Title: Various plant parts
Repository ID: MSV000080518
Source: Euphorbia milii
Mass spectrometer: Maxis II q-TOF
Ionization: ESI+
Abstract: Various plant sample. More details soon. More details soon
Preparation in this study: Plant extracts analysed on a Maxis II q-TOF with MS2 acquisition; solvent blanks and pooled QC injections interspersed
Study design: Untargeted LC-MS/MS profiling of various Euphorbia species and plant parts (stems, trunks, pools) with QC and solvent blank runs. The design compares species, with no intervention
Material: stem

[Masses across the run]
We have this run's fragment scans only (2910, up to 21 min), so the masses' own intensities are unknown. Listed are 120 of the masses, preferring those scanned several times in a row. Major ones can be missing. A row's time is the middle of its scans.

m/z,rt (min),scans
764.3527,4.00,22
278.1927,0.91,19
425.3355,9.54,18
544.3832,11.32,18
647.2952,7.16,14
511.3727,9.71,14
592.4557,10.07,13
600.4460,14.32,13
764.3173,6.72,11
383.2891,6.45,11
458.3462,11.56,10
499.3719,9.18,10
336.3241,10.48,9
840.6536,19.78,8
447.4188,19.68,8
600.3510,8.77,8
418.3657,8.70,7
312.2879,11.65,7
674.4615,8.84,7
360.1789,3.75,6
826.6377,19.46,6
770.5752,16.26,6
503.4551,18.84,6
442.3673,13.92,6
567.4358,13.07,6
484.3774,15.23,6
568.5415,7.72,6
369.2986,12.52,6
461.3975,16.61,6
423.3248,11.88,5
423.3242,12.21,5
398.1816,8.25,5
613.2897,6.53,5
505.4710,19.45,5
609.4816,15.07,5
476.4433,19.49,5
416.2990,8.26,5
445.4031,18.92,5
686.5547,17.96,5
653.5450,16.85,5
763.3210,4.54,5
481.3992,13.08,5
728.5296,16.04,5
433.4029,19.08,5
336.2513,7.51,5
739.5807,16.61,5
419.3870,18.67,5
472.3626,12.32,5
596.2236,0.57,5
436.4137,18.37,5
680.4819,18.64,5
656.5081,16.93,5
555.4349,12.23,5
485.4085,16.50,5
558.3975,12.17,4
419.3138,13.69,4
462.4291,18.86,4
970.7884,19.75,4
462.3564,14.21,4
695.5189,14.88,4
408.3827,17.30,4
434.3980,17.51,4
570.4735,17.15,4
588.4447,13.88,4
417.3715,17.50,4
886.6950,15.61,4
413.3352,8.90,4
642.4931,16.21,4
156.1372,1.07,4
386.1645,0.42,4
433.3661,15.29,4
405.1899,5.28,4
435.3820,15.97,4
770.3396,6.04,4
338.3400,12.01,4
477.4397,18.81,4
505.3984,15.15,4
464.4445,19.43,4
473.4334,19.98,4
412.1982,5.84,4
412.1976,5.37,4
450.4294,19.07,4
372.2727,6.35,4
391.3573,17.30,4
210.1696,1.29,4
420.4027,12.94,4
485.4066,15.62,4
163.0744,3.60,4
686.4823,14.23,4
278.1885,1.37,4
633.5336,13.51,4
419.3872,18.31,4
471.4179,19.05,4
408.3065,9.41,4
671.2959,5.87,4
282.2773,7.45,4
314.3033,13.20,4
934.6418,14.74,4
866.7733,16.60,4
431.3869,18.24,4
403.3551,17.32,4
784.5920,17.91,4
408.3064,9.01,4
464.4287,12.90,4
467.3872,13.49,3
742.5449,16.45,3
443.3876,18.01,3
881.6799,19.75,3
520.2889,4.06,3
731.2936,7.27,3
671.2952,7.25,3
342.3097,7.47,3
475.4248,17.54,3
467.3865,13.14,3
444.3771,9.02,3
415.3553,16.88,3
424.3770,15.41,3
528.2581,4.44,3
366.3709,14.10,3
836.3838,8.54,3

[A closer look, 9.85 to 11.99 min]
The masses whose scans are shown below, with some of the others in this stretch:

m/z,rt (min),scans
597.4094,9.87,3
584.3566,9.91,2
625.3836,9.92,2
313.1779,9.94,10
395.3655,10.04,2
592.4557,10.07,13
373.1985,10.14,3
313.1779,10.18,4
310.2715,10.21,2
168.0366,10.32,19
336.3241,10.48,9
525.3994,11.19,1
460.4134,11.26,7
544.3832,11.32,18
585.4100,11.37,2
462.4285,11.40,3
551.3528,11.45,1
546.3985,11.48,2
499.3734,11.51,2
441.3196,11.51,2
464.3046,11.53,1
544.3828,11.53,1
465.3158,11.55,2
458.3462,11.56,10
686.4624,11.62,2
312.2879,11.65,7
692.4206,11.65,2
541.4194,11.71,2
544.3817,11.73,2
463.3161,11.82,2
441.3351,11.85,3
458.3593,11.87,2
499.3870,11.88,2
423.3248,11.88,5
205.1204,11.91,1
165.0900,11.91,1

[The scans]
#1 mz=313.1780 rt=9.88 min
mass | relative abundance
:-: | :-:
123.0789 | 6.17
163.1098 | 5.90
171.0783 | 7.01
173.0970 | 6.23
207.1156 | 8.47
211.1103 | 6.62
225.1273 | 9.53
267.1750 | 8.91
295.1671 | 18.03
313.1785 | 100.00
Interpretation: Tentative composition C20H25O3+. This scan alone may not settle the call. (p = 0.78).
Fragment ions: 123.0789 C8H11O+ (loss of C12H14O2); 163.1098 C11H15O+ (loss of C9H10O2); 171.0783 C12H11O+ (loss of C8H14O2); 173.0970 C12H13O+ (loss of C8H12O2); 207.1156 C16H15+ (loss of C4H10O3); 211.1103 C15H15O+ (loss of C5H10O2); 225.1273 C16H17O+ (loss of C4H8O2); 267.1750 C19H23O+ (loss of CH2O2); 295.1671 C20H23O2+ (loss of H2O); 313.1785 precursor

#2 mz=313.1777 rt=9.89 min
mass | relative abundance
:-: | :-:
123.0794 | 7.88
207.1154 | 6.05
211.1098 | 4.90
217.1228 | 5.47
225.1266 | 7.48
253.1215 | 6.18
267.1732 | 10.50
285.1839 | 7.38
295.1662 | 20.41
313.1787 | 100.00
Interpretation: Tentative composition C20H25O3+. (p = 0.76).
Fragment ions: 123.0794 C8H11O+ (loss of C12H14O2); 207.1154 C16H15+ (loss of C4H10O3); 211.1098 C15H15O+ (loss of C5H10O2); 217.1228 C14H17O2+ (loss of C6H8O); 225.1266 C16H17O+ (loss of C4H8O2); 253.1215 C17H17O2+ (loss of C3H8O); 267.1732 C19H23O+ (loss of CH2O2); 285.1839 C19H25O2+ (loss of CO); 295.1662 C20H23O2+ (loss of H2O); 313.1787 precursor

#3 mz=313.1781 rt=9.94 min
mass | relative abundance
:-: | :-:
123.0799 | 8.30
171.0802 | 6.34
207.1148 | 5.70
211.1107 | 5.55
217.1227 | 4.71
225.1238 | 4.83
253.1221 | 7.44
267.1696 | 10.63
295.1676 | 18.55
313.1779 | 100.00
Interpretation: The ion is C20H25O3+. This scan alone may not settle the call. (p = 0.91).
Fragment ions: 123.0799 C8H11O+ (loss of C12H14O2); 171.0802 C12H11O+ (loss of C8H14O2); 207.1148 C16H15+ (loss of C4H10O3); 211.1107 C15H15O+ (loss of C5H10O2); 217.1227 C14H17O2+ (loss of C6H8O); 253.1221 C17H17O2+ (loss of C3H8O); 295.1676 C20H23O2+ (loss of H2O); 313.1779 precursor

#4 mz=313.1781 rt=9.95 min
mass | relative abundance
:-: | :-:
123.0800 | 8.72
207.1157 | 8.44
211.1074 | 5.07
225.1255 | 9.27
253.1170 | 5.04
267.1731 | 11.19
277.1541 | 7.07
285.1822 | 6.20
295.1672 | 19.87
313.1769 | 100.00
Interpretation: Tentative composition C20H25O3+. This scan alone may not settle the call. (p = 0.90).
Fragment ions: 123.0800 C8H11O+ (loss of C12H14O2); 207.1157 C16H15+ (loss of C4H10O3); 225.1255 C16H17O+ (loss of C4H8O2); 267.1731 C19H23O+ (loss of CH2O2); 285.1822 C19H25O2+ (loss of CO); 295.1672 C20H23O2+ (loss of H2O); 313.1769 precursor

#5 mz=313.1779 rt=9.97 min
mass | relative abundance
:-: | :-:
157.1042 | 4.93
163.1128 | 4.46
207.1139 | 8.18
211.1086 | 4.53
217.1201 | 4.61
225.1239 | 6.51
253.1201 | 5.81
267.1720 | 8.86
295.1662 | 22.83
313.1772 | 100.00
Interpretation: The ion is C20H25O3+. This scan alone may not settle the call. (p = 0.93).
Fragment ions: 163.1128 C11H15O+ (loss of C9H10O2); 217.1201 C14H17O2+ (loss of C6H8O); 253.1201 C17H17O2+ (loss of C3H8O); 267.1720 C19H23O+ (loss of CH2O2); 295.1662 C20H23O2+ (loss of H2O); 313.1772 precursor

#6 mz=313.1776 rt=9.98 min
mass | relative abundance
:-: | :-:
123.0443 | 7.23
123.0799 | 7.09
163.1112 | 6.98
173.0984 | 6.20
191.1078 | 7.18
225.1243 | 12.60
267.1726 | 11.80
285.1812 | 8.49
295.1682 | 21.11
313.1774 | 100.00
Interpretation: Tentative composition C20H25O3+. (p = 0.76).
Fragment ions: 123.0443 C7H7O2+ (loss of C13H18O); 123.0799 C8H11O+ (loss of C12H14O2); 163.1112 C11H15O+ (loss of C9H10O2); 191.1078 C12H15O2+ (loss of C8H10O); 267.1726 C19H23O+ (loss of CH2O2); 285.1812 C19H25O2+ (loss of CO); 295.1682 C20H23O2+ (loss of H2O); 313.1774 precursor

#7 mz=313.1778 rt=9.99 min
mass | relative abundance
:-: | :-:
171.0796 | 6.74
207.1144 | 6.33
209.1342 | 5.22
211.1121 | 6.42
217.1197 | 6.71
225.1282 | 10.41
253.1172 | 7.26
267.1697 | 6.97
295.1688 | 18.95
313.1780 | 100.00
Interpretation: The ion is C20H25O3+. This scan alone may not settle the call. (p = 0.92).
Fragment ions: 171.0796 C12H11O+ (loss of C8H14O2); 207.1144 C16H15+ (loss of C4H10O3); 209.1342 C16H17+ (loss of C4H8O3); 211.1121 C15H15O+ (loss of C5H10O2); 217.1197 C14H17O2+ (loss of C6H8O); 225.1282 C16H17O+ (loss of C4H8O2); 295.1688 C20H23O2+ (loss of H2O); 313.1780 precursor

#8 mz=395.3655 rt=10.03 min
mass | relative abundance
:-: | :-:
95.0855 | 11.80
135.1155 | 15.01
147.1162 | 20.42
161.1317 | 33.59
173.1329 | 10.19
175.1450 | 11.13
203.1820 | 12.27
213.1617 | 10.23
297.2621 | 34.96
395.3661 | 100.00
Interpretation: Tentative composition C29H47+.

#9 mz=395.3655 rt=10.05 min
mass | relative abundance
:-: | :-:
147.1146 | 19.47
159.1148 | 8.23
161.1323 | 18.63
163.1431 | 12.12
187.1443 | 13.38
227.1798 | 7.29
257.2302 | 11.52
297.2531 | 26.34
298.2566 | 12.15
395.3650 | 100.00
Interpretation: Tentative composition C29H47+.

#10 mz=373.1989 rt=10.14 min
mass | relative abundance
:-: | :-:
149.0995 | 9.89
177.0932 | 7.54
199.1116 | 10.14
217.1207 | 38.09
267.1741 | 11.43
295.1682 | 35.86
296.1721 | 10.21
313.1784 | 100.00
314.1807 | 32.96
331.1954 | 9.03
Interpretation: Tentative composition C22H29O5+. (p = 0.55).
Fragment ions: 199.1116 C14H15O+ (loss of C8H14O4); 217.1207 C14H17O2+ (loss of C8H12O3); 267.1741 C19H23O+ (loss of C3H6O4); 295.1682 C20H23O2+ (loss of C2H6O3); 313.1784 C20H25O3+ (loss of C2H4O2)

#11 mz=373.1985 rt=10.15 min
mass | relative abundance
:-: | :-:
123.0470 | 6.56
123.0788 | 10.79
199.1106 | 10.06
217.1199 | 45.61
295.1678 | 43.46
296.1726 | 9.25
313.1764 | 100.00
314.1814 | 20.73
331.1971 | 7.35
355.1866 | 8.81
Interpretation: Tentative composition C22H29O5+. (p = 0.55).
Fragment ions: 123.0788 C8H11O+; 199.1106 C14H15O+ (loss of C8H14O4); 217.1199 C14H17O2+ (loss of C8H12O3); 295.1678 C20H23O2+ (loss of C2H6O3); 313.1764 C20H25O3+ (loss of C2H4O2); 355.1866 C22H27O4+ (loss of H2O)

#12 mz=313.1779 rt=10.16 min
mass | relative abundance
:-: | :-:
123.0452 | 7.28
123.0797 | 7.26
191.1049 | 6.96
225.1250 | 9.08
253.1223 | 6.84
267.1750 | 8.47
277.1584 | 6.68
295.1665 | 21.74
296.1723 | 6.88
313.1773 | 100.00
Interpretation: Tentative composition C20H25O3+. This scan alone may not settle the call. (p = 0.90).
Fragment ions: 123.0452 C7H7O2+ (loss of C13H18O); 123.0797 C8H11O+ (loss of C12H14O2); 191.1049 C12H15O2+ (loss of C8H10O); 225.1250 C16H17O+ (loss of C4H8O2); 253.1223 C17H17O2+ (loss of C3H8O); 267.1750 C19H23O+ (loss of CH2O2); 277.1584 C20H21O+ (loss of 2 H2O); 295.1665 C20H23O2+ (loss of H2O); 313.1773 precursor

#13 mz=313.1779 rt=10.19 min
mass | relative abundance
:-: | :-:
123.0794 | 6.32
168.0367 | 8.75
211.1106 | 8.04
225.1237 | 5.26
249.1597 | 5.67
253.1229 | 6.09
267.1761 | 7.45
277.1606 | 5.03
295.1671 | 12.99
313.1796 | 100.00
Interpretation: Tentative composition C20H25O3+. (p = 0.82).
Fragment ions: 123.0794 C8H11O+ (loss of C12H14O2); 211.1106 C15H15O+ (loss of C5H10O2); 253.1229 C17H17O2+ (loss of C3H8O); 267.1761 C19H23O+ (loss of CH2O2); 277.1606 C20H21O+ (loss of 2 H2O); 295.1671 C20H23O2+ (loss of H2O); 313.1796 precursor

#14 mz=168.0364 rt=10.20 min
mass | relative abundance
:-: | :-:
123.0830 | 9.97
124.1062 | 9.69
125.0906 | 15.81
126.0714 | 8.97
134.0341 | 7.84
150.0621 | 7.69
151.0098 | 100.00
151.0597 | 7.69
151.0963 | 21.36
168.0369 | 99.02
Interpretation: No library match. Ranked ion formulas (unconfirmed): C4H7N3NaO3+ 0.09. Losses from the precursor: NH3 to 151.0098.

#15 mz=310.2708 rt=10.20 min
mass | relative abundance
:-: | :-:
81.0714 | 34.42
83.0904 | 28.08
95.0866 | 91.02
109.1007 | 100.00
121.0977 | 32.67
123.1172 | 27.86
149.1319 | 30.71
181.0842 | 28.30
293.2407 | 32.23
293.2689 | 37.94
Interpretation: Tentative composition C19H36NO2+. This scan alone may not settle the call.

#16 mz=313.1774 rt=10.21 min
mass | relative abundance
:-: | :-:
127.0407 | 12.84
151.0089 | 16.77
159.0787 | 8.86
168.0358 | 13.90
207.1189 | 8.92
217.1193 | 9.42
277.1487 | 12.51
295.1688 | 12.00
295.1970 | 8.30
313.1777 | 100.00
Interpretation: Tentative composition C20H25O3+. This scan alone may not settle the call.

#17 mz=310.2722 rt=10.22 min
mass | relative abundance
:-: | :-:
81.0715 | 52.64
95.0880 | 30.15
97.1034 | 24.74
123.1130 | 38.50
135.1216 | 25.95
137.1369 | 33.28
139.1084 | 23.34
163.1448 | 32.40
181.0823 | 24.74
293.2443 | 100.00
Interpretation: Tentative composition C19H36NO2+. Much of the strong signal is not assigned to this ion.

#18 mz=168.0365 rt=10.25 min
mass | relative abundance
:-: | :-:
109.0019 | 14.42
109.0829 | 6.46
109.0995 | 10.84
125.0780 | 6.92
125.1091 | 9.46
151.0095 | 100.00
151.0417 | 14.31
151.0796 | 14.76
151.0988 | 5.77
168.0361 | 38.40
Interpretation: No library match. Ranked ion formulas (unconfirmed): C4H7N3NaO3+ 0.09. Losses from the precursor: NH3 to 151.0095.

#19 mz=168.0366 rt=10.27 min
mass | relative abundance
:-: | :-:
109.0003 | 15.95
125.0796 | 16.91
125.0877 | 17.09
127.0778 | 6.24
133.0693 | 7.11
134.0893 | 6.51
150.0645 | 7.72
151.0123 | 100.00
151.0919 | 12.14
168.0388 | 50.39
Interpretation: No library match. Ranked ion formulas (unconfirmed): C4H7N3NaO3+ 0.17.

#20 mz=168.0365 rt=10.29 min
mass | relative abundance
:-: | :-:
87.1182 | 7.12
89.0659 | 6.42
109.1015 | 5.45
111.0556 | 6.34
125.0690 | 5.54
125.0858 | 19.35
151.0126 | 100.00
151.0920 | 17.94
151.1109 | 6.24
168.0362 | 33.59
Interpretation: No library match. No confident formula.

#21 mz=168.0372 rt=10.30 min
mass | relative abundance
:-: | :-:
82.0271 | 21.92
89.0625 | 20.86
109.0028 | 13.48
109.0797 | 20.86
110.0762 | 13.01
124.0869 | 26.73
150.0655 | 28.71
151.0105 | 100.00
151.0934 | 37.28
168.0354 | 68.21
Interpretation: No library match. No confident formula. Losses from the precursor: NH3 to 151.0105.

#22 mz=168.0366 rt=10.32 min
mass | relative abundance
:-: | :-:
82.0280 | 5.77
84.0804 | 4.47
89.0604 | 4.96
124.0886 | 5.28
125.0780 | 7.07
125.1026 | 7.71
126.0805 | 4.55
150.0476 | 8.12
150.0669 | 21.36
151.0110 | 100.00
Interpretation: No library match. Ranked ion formulas (unconfirmed): C4H7N3NaO3+ 0.11. Losses from the precursor: NH3 to 151.0110.

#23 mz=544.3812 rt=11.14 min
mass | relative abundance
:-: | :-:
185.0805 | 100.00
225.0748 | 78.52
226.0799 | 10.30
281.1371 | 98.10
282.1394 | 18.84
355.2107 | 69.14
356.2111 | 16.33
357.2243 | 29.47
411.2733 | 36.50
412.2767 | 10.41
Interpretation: Tentative composition C29H54NO8+. (p = 0.68).
Fragment ions: 185.0805 C9H13O4+; 225.0748 C11H13O5+; 281.1371 C15H21O5+; 355.2107 C19H31O6+ (loss of C10H23NO2); 357.2243 C19H33O6+ (loss of C10H21NO2); 411.2733 C23H39O6+ (loss of C6H15NO2)

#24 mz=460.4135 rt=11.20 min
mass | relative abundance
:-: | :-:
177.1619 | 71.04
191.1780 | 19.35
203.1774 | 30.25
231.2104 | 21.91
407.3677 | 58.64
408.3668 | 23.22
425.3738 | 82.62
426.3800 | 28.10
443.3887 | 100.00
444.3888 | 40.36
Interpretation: The ion is C30H54NO2+. (p = 1.00).
Fragment ions: 177.1619 C13H21+; 191.1780 C14H23+; 203.1774 C15H23+; 231.2104 C17H27+; 407.3677 C30H47+ (loss of 2 H2O + NH3); 425.3738 C30H49O+ (loss of H2O + NH3); 443.3887 C30H51O2+ (loss of NH3)

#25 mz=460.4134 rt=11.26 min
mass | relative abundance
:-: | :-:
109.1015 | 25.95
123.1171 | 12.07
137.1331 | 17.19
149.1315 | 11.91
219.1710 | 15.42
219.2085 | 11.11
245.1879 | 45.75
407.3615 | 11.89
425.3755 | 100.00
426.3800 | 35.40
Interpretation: Likely formula C30H50O2 ([M+NH4]+, ion C30H54NO2+). (p = 0.94).
Fragment ions: 109.1015 C8H13+; 123.1171 C9H15+; 137.1331 C10H17+; 149.1315 C11H17+; 219.2085 C16H27+; 245.1879 C17H25O+; 425.3755 C30H49O+ (loss of H2O + NH3)

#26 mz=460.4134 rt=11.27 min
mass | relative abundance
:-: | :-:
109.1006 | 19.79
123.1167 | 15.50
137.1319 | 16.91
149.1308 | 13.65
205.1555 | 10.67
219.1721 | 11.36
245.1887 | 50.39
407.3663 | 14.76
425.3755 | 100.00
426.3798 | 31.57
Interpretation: Likely formula C30H50O2 ([M+NH4]+, ion C30H54NO2+). (p = 0.94).
Fragment ions: 109.1006 C8H13+; 123.1167 C9H15+; 137.1319 C10H17+; 149.1308 C11H17+; 219.1721 C15H23O+; 245.1887 C17H25O+; 407.3663 C30H47+ (loss of 2 H2O + NH3); 425.3755 C30H49O+ (loss of H2O + NH3)

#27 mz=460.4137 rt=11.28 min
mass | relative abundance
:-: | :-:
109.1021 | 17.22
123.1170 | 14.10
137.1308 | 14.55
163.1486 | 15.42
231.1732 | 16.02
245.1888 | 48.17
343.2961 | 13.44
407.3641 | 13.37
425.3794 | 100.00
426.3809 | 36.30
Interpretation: Likely formula C30H50O2 ([M+NH4]+, ion C30H54NO2+). (p = 0.93).
Fragment ions: 109.1021 C8H13+; 123.1170 C9H15+; 137.1308 C10H17+; 163.1486 C12H19+; 231.1732 C16H23O+; 245.1888 C17H25O+; 343.2961 C24H39O+ (loss of C6H15NO); 407.3641 C30H47+ (loss of 2 H2O + NH3); 425.3794 C30H49O+ (loss of H2O + NH3)

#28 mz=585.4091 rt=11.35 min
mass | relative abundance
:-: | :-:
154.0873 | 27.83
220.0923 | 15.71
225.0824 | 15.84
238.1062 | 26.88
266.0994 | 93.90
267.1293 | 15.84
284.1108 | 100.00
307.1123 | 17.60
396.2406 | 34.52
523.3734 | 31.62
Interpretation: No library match. No confident formula.

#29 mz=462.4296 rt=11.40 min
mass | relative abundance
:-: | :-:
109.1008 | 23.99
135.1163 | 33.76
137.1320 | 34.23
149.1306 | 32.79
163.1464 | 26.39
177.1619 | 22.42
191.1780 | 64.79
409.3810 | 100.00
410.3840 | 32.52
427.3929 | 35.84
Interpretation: Likely formula C30H52O2 ([M+NH4]+, ion C30H56NO2+). (p = 0.95).
Fragment ions: 109.1008 C8H13+; 135.1163 C10H15+; 137.1320 C10H17+; 149.1306 C11H17+; 163.1464 C12H19+; 177.1619 C13H21+; 191.1780 C14H23+; 409.3810 C30H49+ (loss of 2 H2O + NH3); 427.3929 C30H51O+ (loss of H2O + NH3)

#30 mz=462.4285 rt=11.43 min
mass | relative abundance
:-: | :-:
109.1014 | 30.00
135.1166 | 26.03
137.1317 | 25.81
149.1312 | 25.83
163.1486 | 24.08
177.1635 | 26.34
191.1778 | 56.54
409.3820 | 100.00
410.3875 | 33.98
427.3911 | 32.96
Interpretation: Likely formula C30H52O2 ([M+NH4]+, ion C30H56NO2+). (p = 0.95).
Fragment ions: 109.1014 C8H13+; 135.1166 C10H15+; 137.1317 C10H17+; 149.1312 C11H17+; 163.1486 C12H19+; 177.1635 C13H21+; 191.1778 C14H23+; 409.3820 C30H49+ (loss of 2 H2O + NH3); 427.3911 C30H51O+ (loss of H2O + NH3)

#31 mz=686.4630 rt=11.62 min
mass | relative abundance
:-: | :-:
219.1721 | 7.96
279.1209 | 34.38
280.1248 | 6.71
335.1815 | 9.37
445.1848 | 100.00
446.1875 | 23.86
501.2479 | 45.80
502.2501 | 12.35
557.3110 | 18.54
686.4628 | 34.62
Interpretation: Likely formula C40H60O8 ([M+NH4]+, ion C40H64NO8+). (p = 0.94).
Chance of each structure for C40H60O8 [M+NH4]+: CC(C)(C)c1cc(CCC(=O)OCC2(COC(=O)CCc3cc(C(C)(C)C)c(O)c(C(C)(C)C)c3)COCOC2)cc(C(C)(C)C)c1O (in silico) (0.15); CC(COC=O)(COC(=O)CCc1cc(C(C)(C)C)c(O)c(C(C)(C)C)c1)COC(=O)CCc1cc(C(C)(C)C)c(O)c(C(C)(C)C)c1 (0.11); something else (0.74)
Fragment ions: 219.1721 C15H23O+; 279.1209 C15H19O5+; 445.1848 C24H29O8+; 501.2479 C28H37O8+ (loss of C12H27N); 557.3110 C32H45O8+ (loss of C8H19N); 686.4628 precursor

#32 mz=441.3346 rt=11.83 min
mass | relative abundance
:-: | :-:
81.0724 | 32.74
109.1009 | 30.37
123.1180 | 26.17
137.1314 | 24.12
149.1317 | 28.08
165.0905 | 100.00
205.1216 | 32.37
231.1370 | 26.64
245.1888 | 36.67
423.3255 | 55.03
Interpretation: Likely formula C29H44O3 ([M+H]+, ion C29H45O3+). (p = 0.76). Class: Prenol lipids.
Chance of each structure for C29H44O3 [M+H]+: Vatiquinone, CC(C)=CCCC(C)=CCCC(C)=CCCC(C)(O)CCC1=C(C)C(=O)C(C)=C(C)C1=O (0.24); 13'-hydroxy-alpha-tocotrienol, CC(=CCCC(C)=CCCC(C)=CCCC1(C)CCc2c(C)c(O)c(C)c(C)c2O1)CO (0.06); something else (0.70)
Fragment ions: 109.1009 C8H13+; 123.1180 C9H15+; 137.1314 C10H17+; 149.1317 C11H17+; 165.0905 C10H13O2+; 205.1216 C13H17O2+; 231.1370 C15H19O2+; 245.1888 C17H25O+ (loss of C12H20O2); 423.3255 C29H43O2+ (loss of H2O)

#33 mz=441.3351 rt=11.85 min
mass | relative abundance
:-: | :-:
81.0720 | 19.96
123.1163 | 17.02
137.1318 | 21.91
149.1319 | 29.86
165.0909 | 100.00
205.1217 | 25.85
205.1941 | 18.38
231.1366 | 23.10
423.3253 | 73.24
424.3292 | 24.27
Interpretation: Likely formula C29H44O3 ([M+H]+, ion C29H45O3+). (p = 0.77). Class: Prenol lipids.
Chance of each structure for C29H44O3 [M+H]+: Vatiquinone, CC(C)=CCCC(C)=CCCC(C)=CCCC(C)(O)CCC1=C(C)C(=O)C(C)=C(C)C1=O (0.25); 13'-hydroxy-alpha-tocotrienol, CC(=CCCC(C)=CCCC(C)=CCCC1(C)CCc2c(C)c(O)c(C)c(C)c2O1)CO (0.06); something else (0.69)
Fragment ions: 123.1163 C9H15+; 137.1318 C10H17+; 149.1319 C11H17+; 165.0909 C10H13O2+; 205.1217 C13H17O2+; 205.1941 C15H25+; 231.1366 C15H19O2+; 423.3253 C29H43O2+ (loss of H2O)

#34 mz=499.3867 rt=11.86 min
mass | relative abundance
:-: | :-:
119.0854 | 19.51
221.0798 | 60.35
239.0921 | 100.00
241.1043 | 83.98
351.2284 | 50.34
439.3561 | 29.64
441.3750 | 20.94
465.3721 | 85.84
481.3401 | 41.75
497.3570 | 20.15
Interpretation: Tentative composition C31H51N2O3+. This ion alone may not settle the call. Much of the strong signal is not assigned to this ion.

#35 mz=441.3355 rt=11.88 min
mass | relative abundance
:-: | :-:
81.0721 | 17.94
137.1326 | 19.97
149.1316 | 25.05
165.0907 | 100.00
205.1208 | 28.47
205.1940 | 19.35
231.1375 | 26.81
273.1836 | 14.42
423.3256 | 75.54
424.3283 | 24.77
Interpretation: Likely formula C29H44O3 ([M+H]+, ion C29H45O3+). (p = 0.78). Class: Prenol lipids.
Chance of each structure for C29H44O3 [M+H]+: Vatiquinone, CC(C)=CCCC(C)=CCCC(C)=CCCC(C)(O)CCC1=C(C)C(=O)C(C)=C(C)C1=O (0.25); 13'-hydroxy-alpha-tocotrienol, CC(=CCCC(C)=CCCC(C)=CCCC1(C)CCc2c(C)c(O)c(C)c(C)c2O1)CO (0.06); something else (0.69)
Fragment ions: 137.1326 C10H17+; 149.1316 C11H17+; 165.0907 C10H13O2+; 205.1208 C13H17O2+; 205.1940 C15H25+; 231.1375 C15H19O2+; 273.1836 C18H25O2+ (loss of C11H20O); 423.3256 C29H43O2+ (loss of H2O)

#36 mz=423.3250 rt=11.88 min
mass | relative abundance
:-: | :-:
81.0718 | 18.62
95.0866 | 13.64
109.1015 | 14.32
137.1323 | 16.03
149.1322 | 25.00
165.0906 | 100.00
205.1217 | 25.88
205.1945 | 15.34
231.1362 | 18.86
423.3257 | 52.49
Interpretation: Elutes with scan 32, and together they fit one molecule, C29H44O3, as [M+H]+ there and [M+H-H2O]+ here. So this ion is probably C29H43O2+.
Fragment ions: 95.0866 C7H11+; 109.1015 C8H13+; 137.1323 C10H17+; 149.1322 C11H17+; 165.0906 C10H13O2+; 205.1217 C13H17O2+; 205.1945 C15H25+; 231.1362 C15H19O2+ (loss of C14H24); 423.3257 precursor

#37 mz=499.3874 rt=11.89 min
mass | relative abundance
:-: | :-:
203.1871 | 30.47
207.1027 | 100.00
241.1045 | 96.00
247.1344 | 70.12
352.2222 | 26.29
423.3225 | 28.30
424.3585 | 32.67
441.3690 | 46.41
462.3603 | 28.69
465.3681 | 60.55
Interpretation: The ion is C31H51N2O3+. This ion alone may not settle the call. (p = 0.91).
Fragment ions: 207.1027 C12H15O3+; 247.1344 C15H19O3+; 423.3225 C29H43O2+ (loss of C2H8N2O); 424.3585 C29H46NO+ (loss of C2H5NO2); 441.3690 C30H49O2+ (loss of CH2N2O)

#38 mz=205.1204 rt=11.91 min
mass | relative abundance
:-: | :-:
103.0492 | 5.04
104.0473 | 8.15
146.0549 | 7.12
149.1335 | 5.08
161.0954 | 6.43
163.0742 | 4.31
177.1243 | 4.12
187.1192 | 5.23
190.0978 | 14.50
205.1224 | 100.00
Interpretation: Tentative composition C13H17O2+. This spectrum alone may not be enough to confirm it.

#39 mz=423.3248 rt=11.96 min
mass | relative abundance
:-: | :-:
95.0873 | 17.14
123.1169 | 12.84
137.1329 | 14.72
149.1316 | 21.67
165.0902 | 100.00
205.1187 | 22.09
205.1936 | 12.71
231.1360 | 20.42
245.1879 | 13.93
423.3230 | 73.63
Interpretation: Elutes with scan 32, and together they fit one molecule, C29H44O3, as [M+H]+ there and [M+H-H2O]+ here. That would make the ion C29H43O2+.
Fragment ions: 123.1169 C9H15+; 137.1329 C10H17+; 149.1316 C11H17+; 165.0902 C10H13O2+; 205.1936 C15H25+; 231.1360 C15H19O2+ (loss of C14H24); 245.1879 C17H25O+ (loss of C12H18O); 423.3230 precursor

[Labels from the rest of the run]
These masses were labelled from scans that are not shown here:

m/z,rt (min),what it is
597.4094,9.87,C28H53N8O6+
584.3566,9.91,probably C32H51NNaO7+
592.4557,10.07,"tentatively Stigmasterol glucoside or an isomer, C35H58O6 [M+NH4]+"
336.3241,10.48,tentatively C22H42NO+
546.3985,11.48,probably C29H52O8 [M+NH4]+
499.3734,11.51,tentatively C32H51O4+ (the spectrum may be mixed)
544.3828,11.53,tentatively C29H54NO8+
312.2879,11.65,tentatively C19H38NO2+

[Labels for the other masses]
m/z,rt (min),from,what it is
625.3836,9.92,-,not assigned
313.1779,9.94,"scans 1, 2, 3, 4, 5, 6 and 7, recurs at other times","tentatively C20H25O3+ (perhaps background, or a peak's tail)"
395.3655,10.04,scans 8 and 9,tentatively C29H47+
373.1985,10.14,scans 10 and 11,tentatively C22H29O5+
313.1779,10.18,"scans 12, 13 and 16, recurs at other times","tentatively C20H25O3+ (perhaps background, or a peak's tail)"
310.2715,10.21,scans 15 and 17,tentatively C19H36NO2+
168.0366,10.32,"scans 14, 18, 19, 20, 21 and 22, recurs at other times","not assigned (perhaps background, or a peak's tail)"
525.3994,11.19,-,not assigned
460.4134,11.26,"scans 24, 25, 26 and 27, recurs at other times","probably C30H50O2 [M+NH4]+ (perhaps background, or a peak's tail)"
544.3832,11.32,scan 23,tentatively C29H54NO8+
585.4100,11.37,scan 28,not assigned
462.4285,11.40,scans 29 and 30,probably C30H52O2 [M+NH4]+
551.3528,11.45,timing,probably [M+Na]+ of the molecule that gives 546.3985 (C29H52O8)
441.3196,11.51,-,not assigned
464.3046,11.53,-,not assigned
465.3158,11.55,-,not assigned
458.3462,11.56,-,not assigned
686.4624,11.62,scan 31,probably C40H60O8 [M+NH4]+
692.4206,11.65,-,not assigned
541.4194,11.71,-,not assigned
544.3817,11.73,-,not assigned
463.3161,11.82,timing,probably [M+Na]+ of the molecule that gives 441.3351 (C29H44O3)
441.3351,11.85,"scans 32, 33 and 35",probably C29H44O3 [M+H]+
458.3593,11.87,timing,probably [M+NH4]+ of the molecule that gives 441.3351 (C29H44O3)
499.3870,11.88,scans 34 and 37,tentatively C31H51N2O3+ (the spectrum may be mixed)
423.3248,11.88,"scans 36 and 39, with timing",probably [M+H-H2O]+ of the molecule that gives 441.3351 (C29H44O3)
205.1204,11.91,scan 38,tentatively C13H17O2+
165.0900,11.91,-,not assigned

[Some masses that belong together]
- At 11.48 min, 2 masses probably come from one molecule, C29H52O8: 546.3985 [M+NH4]+ and 551.3528 [M+Na]+.
- At 11.85 min, 4 masses probably come from one molecule, C29H44O3: 441.3351 [M+H]+, 463.3161 [M+Na]+, 458.3593 [M+NH4]+ and 423.3248 [M+H-H2O]+.